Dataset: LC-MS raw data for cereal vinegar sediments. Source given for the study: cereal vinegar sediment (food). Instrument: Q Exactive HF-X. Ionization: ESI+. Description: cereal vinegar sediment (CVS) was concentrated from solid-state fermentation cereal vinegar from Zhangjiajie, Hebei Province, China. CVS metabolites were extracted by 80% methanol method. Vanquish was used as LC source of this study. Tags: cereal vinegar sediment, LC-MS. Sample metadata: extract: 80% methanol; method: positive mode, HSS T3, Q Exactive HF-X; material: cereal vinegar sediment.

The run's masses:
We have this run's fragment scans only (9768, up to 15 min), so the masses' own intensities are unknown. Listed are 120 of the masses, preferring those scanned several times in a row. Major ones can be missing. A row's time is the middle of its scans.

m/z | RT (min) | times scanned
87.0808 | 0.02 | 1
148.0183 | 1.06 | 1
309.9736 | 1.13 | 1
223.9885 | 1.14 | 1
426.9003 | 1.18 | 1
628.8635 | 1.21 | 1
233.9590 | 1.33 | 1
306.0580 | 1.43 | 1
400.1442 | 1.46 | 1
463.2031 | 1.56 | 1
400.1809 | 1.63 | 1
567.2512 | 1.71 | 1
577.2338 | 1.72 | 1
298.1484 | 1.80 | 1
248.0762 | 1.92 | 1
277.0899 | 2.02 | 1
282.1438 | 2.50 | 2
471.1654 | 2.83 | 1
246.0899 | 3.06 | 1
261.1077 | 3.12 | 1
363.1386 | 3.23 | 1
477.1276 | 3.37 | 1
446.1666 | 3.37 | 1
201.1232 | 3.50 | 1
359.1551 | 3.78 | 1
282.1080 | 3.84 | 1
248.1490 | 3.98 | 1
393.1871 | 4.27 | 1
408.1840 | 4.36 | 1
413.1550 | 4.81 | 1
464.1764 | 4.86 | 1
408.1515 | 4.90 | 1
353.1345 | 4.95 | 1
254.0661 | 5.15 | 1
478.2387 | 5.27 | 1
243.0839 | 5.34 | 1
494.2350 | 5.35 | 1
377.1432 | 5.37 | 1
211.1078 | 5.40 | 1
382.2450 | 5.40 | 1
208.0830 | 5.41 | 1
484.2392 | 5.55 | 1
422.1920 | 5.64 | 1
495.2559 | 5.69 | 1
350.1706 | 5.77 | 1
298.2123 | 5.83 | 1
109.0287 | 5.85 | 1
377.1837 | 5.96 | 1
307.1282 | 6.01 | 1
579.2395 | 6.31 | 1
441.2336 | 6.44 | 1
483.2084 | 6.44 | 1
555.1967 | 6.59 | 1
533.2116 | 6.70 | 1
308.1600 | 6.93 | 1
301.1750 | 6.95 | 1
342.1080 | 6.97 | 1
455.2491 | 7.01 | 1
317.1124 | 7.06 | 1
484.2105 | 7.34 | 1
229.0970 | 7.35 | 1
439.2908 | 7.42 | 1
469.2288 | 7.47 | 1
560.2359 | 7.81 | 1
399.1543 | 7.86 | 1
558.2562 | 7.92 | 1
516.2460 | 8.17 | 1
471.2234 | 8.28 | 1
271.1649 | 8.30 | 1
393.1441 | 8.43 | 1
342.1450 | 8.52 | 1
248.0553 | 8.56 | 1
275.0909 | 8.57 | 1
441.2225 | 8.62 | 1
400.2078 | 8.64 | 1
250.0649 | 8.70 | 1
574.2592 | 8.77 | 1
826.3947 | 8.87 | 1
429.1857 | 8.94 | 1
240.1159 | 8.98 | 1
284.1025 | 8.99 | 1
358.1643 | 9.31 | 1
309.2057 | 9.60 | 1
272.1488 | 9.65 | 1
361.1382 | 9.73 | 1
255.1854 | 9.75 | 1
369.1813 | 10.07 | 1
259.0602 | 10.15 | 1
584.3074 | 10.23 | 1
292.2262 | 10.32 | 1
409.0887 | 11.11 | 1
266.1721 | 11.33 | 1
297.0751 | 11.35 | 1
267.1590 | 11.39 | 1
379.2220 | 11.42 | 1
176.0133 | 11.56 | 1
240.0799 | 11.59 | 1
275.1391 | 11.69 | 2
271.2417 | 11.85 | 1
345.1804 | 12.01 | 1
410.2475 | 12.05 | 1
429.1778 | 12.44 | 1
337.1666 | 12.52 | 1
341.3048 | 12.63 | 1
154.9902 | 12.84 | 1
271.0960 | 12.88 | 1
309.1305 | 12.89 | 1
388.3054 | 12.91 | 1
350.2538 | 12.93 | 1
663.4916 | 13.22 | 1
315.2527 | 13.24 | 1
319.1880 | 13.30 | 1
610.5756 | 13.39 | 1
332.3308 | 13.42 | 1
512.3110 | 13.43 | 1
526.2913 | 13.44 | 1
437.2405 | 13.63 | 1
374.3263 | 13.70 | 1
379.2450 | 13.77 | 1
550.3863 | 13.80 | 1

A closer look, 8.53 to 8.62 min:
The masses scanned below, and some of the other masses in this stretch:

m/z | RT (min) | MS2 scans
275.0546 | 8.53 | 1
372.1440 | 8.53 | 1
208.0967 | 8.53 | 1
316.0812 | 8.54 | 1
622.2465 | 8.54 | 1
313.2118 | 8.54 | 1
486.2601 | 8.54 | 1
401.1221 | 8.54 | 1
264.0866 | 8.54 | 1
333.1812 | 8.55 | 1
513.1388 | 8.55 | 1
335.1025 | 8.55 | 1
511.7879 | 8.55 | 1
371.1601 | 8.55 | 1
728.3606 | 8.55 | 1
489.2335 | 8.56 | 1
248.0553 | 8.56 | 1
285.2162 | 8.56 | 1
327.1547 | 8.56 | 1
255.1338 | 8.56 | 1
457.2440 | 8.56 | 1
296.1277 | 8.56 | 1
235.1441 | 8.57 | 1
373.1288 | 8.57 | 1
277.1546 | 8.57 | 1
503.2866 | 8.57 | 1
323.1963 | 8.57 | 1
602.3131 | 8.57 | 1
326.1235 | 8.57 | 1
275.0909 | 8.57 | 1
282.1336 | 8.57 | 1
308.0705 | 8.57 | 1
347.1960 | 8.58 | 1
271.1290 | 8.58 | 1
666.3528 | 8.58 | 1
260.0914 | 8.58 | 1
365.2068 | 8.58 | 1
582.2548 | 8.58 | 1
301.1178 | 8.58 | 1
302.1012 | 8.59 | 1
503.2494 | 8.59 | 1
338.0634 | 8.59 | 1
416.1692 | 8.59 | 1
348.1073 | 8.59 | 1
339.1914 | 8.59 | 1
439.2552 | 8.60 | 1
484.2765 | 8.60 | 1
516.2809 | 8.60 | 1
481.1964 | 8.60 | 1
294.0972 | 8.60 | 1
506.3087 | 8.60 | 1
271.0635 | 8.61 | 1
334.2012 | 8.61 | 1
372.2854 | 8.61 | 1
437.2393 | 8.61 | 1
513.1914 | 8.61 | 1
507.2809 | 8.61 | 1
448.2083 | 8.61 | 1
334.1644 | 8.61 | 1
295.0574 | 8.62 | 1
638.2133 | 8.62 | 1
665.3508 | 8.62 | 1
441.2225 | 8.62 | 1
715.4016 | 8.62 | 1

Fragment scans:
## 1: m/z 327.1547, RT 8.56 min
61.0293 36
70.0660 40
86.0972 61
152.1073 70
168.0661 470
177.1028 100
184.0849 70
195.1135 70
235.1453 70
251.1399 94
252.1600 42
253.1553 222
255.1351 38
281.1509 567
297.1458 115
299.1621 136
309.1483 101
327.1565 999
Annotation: Likely formula C15H22N2O6 ([M+H]+, ion C15H23N2O6+). Class: Carboxylic acids and derivatives.
Peaks:
- m/z 61.0293 C2H5O2+
- m/z 70.0660 C4H8N+
- m/z 86.0972 C5H12N+
- m/z 152.1073 C9H14NO+
- m/z 168.0661 C8H10NO3+
- m/z 177.1028 C10H13N2O+
- m/z 184.0849 C8H12N2O3+•
- m/z 195.1135 C10H15N2O2+
- m/z 235.1453 C13H19N2O2+
- m/z 251.1399 C13H19N2O3+
- m/z 252.1600 C14H22NO3+
- m/z 253.1553 C13H21N2O3+
- m/z 255.1351 C12H19N2O4+
- m/z 281.1509 C14H21N2O4+
- m/z 297.1458 C14H21N2O5+
- m/z 299.1621 C14H23N2O5+
- m/z 327.1565 precursor

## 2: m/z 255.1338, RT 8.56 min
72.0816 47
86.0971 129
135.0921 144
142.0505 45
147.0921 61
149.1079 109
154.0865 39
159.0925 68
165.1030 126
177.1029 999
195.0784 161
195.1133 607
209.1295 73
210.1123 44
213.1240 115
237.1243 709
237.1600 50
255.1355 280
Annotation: Ion formula C12H19N2O4+; adduct and structure open.
Peaks:
- m/z 72.0816 C4H10N+
- m/z 86.0971 C5H12N+
- m/z 135.0921 C8H11N2+
- m/z 142.0505 C6H8NO3+
- m/z 147.0921 C9H11N2+
- m/z 149.1079 C9H13N2+
- m/z 159.0925 C10H11N2+
- m/z 165.1030 C9H13N2O+
- m/z 177.1029 C10H13N2O+
- m/z 195.1133 C10H15N2O2+
- m/z 209.1295 C11H17N2O2+
- m/z 213.1240 C10H17N2O3+
- m/z 237.1243 C12H17N2O3+
- m/z 255.1355 precursor

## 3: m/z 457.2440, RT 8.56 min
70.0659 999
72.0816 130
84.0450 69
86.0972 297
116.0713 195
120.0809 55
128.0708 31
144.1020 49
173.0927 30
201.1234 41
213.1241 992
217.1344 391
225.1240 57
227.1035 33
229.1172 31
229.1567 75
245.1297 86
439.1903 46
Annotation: Likely formula C24H32N4O5 ([M+H]+, ion C24H33N4O5+). Class: Polypeptides.
Peaks:
- m/z 70.0659 C4H8N+
- m/z 72.0816 C4H10N+
- m/z 84.0450 C4H6NO+
- m/z 86.0972 C5H12N+
- m/z 116.0713 C5H10NO2+
- m/z 120.0809 C8H10N+
- m/z 144.1020 C7H14NO2+
- m/z 201.1234 C9H17N2O3+
- m/z 213.1241 C10H17N2O3+
- m/z 217.1344 C13H17N2O+
- m/z 225.1240 C11H17N2O3+
- m/z 245.1297 C14H17N2O2+
Structure candidates for C24H32N4O5 [M+H]+, most likely first:
- 11% O=C(NC(Cc1ccccc1)C(=O)N1CCCC1C(=O)N1CCCC1C(=O)O)C1CCCN1 (in silico)
- 6% NC(Cc1ccccc1)C(=O)N1CCCC1C(=O)N1CCCC1C(=O)N1CCCC1C(=O)O (in silico)
- 83% something else

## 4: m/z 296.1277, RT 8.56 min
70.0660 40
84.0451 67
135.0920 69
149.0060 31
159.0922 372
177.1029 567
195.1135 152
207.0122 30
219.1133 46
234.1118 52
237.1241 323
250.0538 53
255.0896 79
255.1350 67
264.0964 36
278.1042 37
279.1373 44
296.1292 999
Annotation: Fragments with one fitting formula: 159.0922 C10H11N2+, 135.0920 C8H11N2+, 84.0451 C4H6NO+. Commonly read as 159.0922 (tryptophan immonium), though other structures fit. Formula: undetermined. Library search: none.

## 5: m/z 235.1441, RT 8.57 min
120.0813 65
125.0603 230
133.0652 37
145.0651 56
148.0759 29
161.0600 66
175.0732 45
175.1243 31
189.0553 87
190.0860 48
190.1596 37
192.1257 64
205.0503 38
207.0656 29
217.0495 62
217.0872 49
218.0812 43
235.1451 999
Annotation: Tentative composition C13H19N2O2+. This spectrum alone may not be enough to confirm it.
Peaks:
- m/z 120.0813 C8H10N+
- m/z 125.0603 C7H9O2+
- m/z 133.0652 C9H9O+
- m/z 145.0651 C10H9O+
- m/z 148.0759 C9H10NO+
- m/z 161.0600 C10H9O2+
- m/z 175.1243 C11H15N2+
- m/z 192.1257 C11H16N2O+•
- m/z 235.1451 precursor

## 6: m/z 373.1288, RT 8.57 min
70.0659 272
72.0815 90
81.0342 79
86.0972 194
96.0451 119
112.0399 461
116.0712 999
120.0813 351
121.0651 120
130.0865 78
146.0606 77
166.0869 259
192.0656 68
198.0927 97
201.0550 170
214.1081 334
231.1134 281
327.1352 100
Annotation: Fragments with one fitting formula: 130.0865 C6H12NO2+, 121.0651 C8H9O+, 120.0813 C8H10N+, 116.0712 C5H10NO2+, 112.0399 C5H6NO2+, 96.0451 C5H6NO+, 86.0972 C5H12N+, 81.0342 C5H5O+, 72.0815 C4H10N+, 70.0659 C4H8N+. Commonly read as 120.0813 (phenylalanine immonium), 86.0972 (leucine or isoleucine immonium), 70.0659 (proline immonium), though other structures fit. Tentative formulas, best first: C21H17N4O3+, score 0.26. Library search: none.

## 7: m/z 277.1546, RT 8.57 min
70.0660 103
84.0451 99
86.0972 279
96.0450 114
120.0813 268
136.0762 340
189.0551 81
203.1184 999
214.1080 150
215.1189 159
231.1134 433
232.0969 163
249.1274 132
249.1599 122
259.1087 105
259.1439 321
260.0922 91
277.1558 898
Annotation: Ion formula C15H21N2O3+; adduct and structure open.
Peaks:
- m/z 70.0660 C4H8N+
- m/z 84.0451 C4H6NO+
- m/z 86.0972 C5H12N+
- m/z 96.0450 C5H6NO+
- m/z 120.0813 C8H10N+
- m/z 136.0762 C8H10NO+
- m/z 189.0551 C11H9O3+
- m/z 203.1184 C12H15N2O+
- m/z 215.1189 C13H15N2O+
- m/z 231.1134 C13H15N2O2+
- m/z 232.0969 C13H14NO3+
- m/z 249.1599 C14H21N2O2+
- m/z 277.1558 precursor

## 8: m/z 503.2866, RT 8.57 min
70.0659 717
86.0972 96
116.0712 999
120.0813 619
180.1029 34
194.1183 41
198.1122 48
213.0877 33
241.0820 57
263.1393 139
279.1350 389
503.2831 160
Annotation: Likely formula C26H38N4O6 ([M+H]+, ion C26H39N4O6+).
Peaks:
- m/z 70.0659 C4H8N+
- m/z 86.0972 C5H12N+
- m/z 116.0712 C5H10NO2+
- m/z 120.0813 C8H10N+
- m/z 194.1183 C11H16NO2+
- m/z 241.0820 C10H13N2O5+
- m/z 263.1393 C14H19N2O3+
- m/z 279.1350 C14H19N2O4+
- m/z 503.2831 precursor
Structure candidates for C26H38N4O6 [M+H]+, most likely first:
- 38% Probestin, CC(C)CC(NC(=O)C(O)C(N)Cc1ccccc1)C(=O)N1CCCC1C(=O)N1CCCC1C(=O)O
- 62% something else

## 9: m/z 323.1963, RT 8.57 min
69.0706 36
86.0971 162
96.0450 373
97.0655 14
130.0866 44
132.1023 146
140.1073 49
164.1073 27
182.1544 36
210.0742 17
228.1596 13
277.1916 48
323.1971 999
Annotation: Ion formula C17H27N2O4+; adduct and structure open. Class: Carboxylic acids and derivatives.
Peaks:
- m/z 69.0706 C5H9+
- m/z 86.0971 C5H12N+
- m/z 96.0450 C5H6NO+
- m/z 130.0866 C6H12NO2+
- m/z 132.1023 C6H14NO2+
- m/z 140.1073 C8H14NO+
- m/z 164.1073 C10H14NO+
- m/z 182.1544 C11H20NO+
- m/z 277.1916 C16H25N2O2+
- m/z 323.1971 precursor

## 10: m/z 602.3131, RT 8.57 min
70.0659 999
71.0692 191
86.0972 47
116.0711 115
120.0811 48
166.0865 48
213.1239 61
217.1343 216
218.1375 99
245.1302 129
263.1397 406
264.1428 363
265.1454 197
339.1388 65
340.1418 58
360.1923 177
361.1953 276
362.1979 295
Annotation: Fragments with one fitting formula: 116.0711 C5H10NO2+, 70.0659 C4H8N+. Commonly read as 70.0659 (proline immonium), though other structures fit. Formula: undetermined. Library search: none.

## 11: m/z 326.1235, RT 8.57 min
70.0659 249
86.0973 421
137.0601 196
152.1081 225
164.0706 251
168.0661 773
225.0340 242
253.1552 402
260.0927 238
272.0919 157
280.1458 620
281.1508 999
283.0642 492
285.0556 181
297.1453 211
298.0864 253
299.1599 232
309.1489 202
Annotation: Tentative composition C15H20NO7+. This scan alone may not settle the call. Some main peaks are unassigned, so the spectrum may be mixed.

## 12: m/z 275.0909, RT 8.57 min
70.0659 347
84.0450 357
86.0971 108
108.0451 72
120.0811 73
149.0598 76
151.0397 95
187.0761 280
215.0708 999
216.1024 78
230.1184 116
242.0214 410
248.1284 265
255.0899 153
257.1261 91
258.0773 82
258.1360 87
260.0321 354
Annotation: Precursor loses C2H4O2 to 215.0708. Fragments with one fitting formula: 120.0811 C8H10N+, 108.0451 C6H6NO+, 86.0971 C5H12N+, 84.0450 C4H6NO+, 70.0659 C4H8N+. Commonly read as 84.0450 (glutamate or glutamine fragment), 70.0659 (proline immonium), though other structures fit. Formula: undetermined. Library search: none.

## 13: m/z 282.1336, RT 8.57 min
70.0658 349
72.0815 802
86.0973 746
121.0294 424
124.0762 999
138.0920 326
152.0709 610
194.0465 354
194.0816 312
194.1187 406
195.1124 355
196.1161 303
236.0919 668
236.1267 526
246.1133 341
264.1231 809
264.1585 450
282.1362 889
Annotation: Likely formula C14H19NO5 ([M+H]+, ion C14H20NO5+).
Peaks:
- m/z 70.0658 C4H8N+
- m/z 72.0815 C4H10N+
- m/z 86.0973 C5H12N+
- m/z 121.0294 C7H5O2+
- m/z 124.0762 C7H10NO+
- m/z 138.0920 C8H12NO+
- m/z 152.0709 C8H10NO2+
- m/z 194.0465 C9H8NO4+
- m/z 194.0816 C10H12NO3+
- m/z 194.1187 C11H16NO2+
- m/z 236.0919 C12H14NO4+
- m/z 246.1133 C14H16NO3+
- m/z 282.1362 precursor

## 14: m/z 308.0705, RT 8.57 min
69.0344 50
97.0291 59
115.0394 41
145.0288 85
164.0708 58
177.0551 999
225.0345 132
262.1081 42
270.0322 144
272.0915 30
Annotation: Likely calcium adduct ion: CaC9H20N2O5S+.

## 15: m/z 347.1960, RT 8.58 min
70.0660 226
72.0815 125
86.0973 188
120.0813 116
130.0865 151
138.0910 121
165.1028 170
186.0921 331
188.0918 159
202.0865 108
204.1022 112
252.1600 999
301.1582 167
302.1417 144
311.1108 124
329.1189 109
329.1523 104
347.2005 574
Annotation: Fragments with one fitting formula: 165.1028 C9H13N2O+, 130.0865 C6H12NO2+, 120.0813 C8H10N+, 86.0973 C5H12N+, 72.0815 C4H10N+. Commonly read as 86.0973 (leucine or isoleucine immonium), though other structures fit. Tentative formulas, best first: C19H27N2O4+, score 0.45. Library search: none.

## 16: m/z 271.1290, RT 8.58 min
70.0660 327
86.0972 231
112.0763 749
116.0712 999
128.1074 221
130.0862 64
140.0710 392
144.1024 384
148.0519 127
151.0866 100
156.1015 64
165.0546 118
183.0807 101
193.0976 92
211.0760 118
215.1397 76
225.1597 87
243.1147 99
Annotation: Likely formula C12H18N2O5 ([M+H]+, ion C12H19N2O5+). Class: Carboxylic acids and derivatives.
Peaks:
- m/z 70.0660 C4H8N+
- m/z 86.0972 C5H12N+
- m/z 112.0763 C6H10NO+
- m/z 116.0712 C5H10NO2+
- m/z 128.1074 C7H14NO+
- m/z 130.0862 C6H12NO2+
- m/z 140.0710 C7H10NO2+
- m/z 144.1024 C7H14NO2+
- m/z 148.0519 C9H8O2+•
- m/z 151.0866 C8H11N2O+
- m/z 165.0546 C9H9O3+
- m/z 193.0976 C10H13N2O2+
- m/z 215.1397 C10H19N2O3+

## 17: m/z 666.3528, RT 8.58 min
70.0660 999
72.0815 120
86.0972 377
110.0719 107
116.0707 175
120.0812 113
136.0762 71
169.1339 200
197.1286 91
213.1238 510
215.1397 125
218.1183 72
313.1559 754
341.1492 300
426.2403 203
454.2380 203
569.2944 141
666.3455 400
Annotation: Fragments with one fitting formula: 169.1339 C9H17N2O+, 136.0762 C8H10NO+, 120.0812 C8H10N+, 116.0707 C5H10NO2+, 110.0719 C5H8N3+, 86.0972 C5H12N+, 72.0815 C4H10N+. Commonly read as 86.0972 (leucine or isoleucine immonium), though other structures fit. Formula: undetermined. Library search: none.

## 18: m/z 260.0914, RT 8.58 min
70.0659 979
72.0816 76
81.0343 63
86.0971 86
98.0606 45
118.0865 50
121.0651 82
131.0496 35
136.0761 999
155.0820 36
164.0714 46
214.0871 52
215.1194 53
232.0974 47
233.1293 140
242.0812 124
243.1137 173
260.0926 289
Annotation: Ion formula C14H14NO4+; adduct and structure open.
Peaks:
- m/z 70.0659 C4H8N+
- m/z 81.0343 C5H5O+
- m/z 98.0606 C5H8NO+
- m/z 121.0651 C8H9O+
- m/z 136.0761 C8H10NO+
- m/z 164.0714 C9H10NO2+
- m/z 214.0871 C13H12NO2+
- m/z 232.0974 C13H14NO3+
- m/z 242.0812 C14H12NO3+
- m/z 260.0926 precursor

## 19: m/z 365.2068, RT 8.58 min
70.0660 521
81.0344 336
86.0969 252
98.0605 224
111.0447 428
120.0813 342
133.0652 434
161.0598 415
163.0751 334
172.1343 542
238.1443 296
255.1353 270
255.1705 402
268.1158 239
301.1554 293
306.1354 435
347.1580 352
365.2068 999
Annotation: Likely formula C19H28N2O5 ([M+H]+, ion C19H29N2O5+).
Peaks:
- m/z 70.0660 C4H8N+
- m/z 81.0344 C5H5O+
- m/z 86.0969 C5H12N+
- m/z 98.0605 C5H8NO+
- m/z 111.0447 C6H7O2+
- m/z 120.0813 C8H10N+
- m/z 133.0652 C9H9O+
- m/z 161.0598 C10H9O2+
- m/z 163.0751 C10H11O2+
- m/z 172.1343 C9H18NO2+
- m/z 238.1443 C13H20NO3+
- m/z 255.1353 C12H19N2O4+
- m/z 255.1705 C13H23N2O3+
- m/z 301.1554 C17H21N2O3+
- m/z 306.1354 C16H20NO5+
- m/z 365.2068 precursor

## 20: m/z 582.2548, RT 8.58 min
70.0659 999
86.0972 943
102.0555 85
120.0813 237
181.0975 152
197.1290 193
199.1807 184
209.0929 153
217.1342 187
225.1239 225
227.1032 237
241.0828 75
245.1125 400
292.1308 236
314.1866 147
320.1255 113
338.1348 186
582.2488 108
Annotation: Fragments with one fitting formula: 120.0813 C8H10N+, 102.0555 C4H8NO2+, 86.0972 C5H12N+, 70.0659 C4H8N+. Commonly read as 120.0813 (phenylalanine immonium), 86.0972 (leucine or isoleucine immonium), 70.0659 (proline immonium), though other structures fit. Formula: undetermined. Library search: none.

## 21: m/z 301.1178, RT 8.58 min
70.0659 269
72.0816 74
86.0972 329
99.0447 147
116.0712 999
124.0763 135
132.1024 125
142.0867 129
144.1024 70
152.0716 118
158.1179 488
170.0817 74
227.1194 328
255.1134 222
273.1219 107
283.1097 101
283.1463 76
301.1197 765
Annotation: Likely formula C16H16N2O4 ([M+H]+, ion C16H17N2O4+).
Peaks:
- m/z 70.0659 C4H8N+
- m/z 72.0816 C4H10N+
- m/z 99.0447 C5H7O2+
- m/z 116.0712 C5H10NO2+
- m/z 124.0763 C7H10NO+
- m/z 142.0867 C7H12NO2+
- m/z 152.0716 C8H10NO2+
- m/z 170.0817 C8H12NO3+
- m/z 227.1194 C14H15N2O+
- m/z 255.1134 C15H15N2O2+
- m/z 283.1097 C16H15N2O3+
- m/z 301.1197 precursor

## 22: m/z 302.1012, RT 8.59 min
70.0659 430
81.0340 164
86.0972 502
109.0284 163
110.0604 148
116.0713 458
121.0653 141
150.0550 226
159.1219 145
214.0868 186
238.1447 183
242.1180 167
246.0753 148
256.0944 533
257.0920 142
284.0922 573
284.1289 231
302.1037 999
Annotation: Likely formula C16H15NO5 ([M+H]+, ion C16H16NO5+).
Peaks:
- m/z 70.0659 C4H8N+
- m/z 81.0340 C5H5O+
- m/z 109.0284 C6H5O2+
- m/z 110.0604 C6H8NO+
- m/z 116.0713 C5H10NO2+
- m/z 121.0653 C8H9O+
- m/z 150.0550 C8H8NO2+
- m/z 214.0868 C13H12NO2+
- m/z 284.0922 C16H14NO4+
- m/z 302.1037 precursor

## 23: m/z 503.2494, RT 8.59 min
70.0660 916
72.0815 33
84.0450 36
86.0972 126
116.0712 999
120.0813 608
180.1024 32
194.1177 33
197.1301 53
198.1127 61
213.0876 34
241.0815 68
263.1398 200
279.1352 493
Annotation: Likely formula C25H34N4O7 ([M+H]+, ion C25H35N4O7+).
Peaks:
- m/z 70.0660 C4H8N+
- m/z 86.0972 C5H12N+
- m/z 116.0712 C5H10NO2+
- m/z 120.0813 C8H10N+
- m/z 197.1301 C10H17N2O2+
- m/z 198.1127 C10H16NO3+
- m/z 263.1398 C14H19N2O3+
- m/z 279.1352 C14H19N2O4+

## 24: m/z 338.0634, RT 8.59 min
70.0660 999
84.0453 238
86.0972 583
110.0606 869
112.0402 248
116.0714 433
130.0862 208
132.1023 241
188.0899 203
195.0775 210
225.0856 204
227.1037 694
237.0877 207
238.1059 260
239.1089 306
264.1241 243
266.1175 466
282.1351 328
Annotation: Fragments with one fitting formula: 132.1023 C6H14NO2+, 116.0714 C5H10NO2+, 112.0402 C5H6NO2+, 110.0606 C6H8NO+, 86.0972 C5H12N+. Commonly read as 86.0972 (leucine or isoleucine immonium), though other structures fit. Formula: undetermined. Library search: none.

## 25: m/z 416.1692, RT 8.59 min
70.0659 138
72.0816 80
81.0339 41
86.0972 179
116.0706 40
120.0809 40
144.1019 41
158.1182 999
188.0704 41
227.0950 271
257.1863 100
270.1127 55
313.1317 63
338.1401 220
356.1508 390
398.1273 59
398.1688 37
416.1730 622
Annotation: Precursor loses C2H4O2 to 356.1508. Fragments with one fitting formula: 158.1182 C8H16NO2+, 86.0972 C5H12N+, 72.0816 C4H10N+, 70.0659 C4H8N+. Commonly read as 86.0972 (leucine or isoleucine immonium), though other structures fit. Formula: undetermined. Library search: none.

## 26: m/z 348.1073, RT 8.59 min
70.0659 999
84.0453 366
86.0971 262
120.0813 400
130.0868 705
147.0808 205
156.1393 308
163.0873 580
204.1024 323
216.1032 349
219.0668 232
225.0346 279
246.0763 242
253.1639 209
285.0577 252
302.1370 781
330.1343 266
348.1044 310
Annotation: Precursor loses C5H7NO3 to 219.0668. Fragments with one fitting formula: 130.0868 C6H12NO2+, 120.0813 C8H10N+, 86.0971 C5H12N+, 70.0659 C4H8N+. Commonly read as 120.0813 (phenylalanine immonium), 86.0971 (leucine or isoleucine immonium), 70.0659 (proline immonium), though other structures fit. Formula: undetermined. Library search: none.

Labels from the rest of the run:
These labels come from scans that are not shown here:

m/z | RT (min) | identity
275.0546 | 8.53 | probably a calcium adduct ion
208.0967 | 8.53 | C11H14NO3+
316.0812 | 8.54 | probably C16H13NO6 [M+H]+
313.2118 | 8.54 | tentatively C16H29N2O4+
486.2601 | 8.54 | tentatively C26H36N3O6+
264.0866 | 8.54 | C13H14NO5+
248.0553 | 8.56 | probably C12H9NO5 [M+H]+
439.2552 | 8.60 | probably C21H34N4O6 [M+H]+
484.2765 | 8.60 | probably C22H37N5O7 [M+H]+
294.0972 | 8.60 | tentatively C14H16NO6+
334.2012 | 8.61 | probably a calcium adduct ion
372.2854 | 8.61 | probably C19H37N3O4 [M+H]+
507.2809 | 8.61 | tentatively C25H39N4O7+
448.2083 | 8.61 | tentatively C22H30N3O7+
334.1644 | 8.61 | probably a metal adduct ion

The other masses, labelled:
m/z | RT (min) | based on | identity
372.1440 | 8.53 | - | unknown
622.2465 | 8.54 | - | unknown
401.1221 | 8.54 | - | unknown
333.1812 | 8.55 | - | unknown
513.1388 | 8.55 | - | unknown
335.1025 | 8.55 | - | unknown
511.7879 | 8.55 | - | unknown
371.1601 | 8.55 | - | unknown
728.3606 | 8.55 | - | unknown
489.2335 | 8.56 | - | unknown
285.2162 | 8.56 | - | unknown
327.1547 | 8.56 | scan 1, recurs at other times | probably C15H22N2O6 [M+H]+ (perhaps background, or a peak's tail)
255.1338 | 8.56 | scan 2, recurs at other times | C12H19N2O4+ (perhaps background, or a peak's tail)
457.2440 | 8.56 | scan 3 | probably C24H32N4O5 [M+H]+
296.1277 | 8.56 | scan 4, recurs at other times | unknown (perhaps background, or a peak's tail)
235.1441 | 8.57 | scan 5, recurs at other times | tentatively C13H19N2O2+ (perhaps background, or a peak's tail)
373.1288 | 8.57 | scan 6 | unknown
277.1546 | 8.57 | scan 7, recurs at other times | C15H21N2O3+ (perhaps background, or a peak's tail)
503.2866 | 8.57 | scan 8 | probably C26H38N4O6 [M+H]+
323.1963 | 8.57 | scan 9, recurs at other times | C17H27N2O4+ (perhaps background, or a peak's tail)
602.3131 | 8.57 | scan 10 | unknown
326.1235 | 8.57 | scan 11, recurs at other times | tentatively C15H20NO7+ (the spectrum may be mixed) (perhaps background, or a peak's tail)
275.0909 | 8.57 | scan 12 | unknown
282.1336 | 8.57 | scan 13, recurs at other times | probably C14H19NO5 [M+H]+ (perhaps background, or a peak's tail)
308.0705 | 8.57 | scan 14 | probably a calcium adduct ion
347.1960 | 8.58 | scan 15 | unknown
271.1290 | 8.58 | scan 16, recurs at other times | probably C12H18N2O5 [M+H]+ (perhaps background, or a peak's tail)
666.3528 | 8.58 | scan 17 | unknown
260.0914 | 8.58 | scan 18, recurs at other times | C14H14NO4+ (perhaps background, or a peak's tail)
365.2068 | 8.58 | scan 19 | probably C19H28N2O5 [M+H]+
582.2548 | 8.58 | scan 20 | unknown
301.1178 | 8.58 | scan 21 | probably C16H16N2O4 [M+H]+
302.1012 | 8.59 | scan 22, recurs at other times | probably C16H15NO5 [M+H]+ (perhaps background, or a peak's tail)
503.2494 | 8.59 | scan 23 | probably C25H34N4O7 [M+H]+
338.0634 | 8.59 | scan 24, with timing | probably [M+Na]+ of the molecule that gives 316.0812 (C16H13NO6)
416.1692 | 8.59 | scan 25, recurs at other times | unknown (perhaps background, or a peak's tail)
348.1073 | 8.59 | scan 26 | unknown
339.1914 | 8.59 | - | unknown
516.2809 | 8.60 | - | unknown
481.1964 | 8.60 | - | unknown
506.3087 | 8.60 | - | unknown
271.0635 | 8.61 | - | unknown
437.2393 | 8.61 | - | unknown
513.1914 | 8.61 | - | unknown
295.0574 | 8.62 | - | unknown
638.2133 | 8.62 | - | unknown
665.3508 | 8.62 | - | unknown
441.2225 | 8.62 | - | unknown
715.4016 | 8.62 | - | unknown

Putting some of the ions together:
- At 8.54 min, 2 masses probably come from one molecule, C16H13NO6: 316.0812 [M+H]+ and 338.0634 [M+Na]+.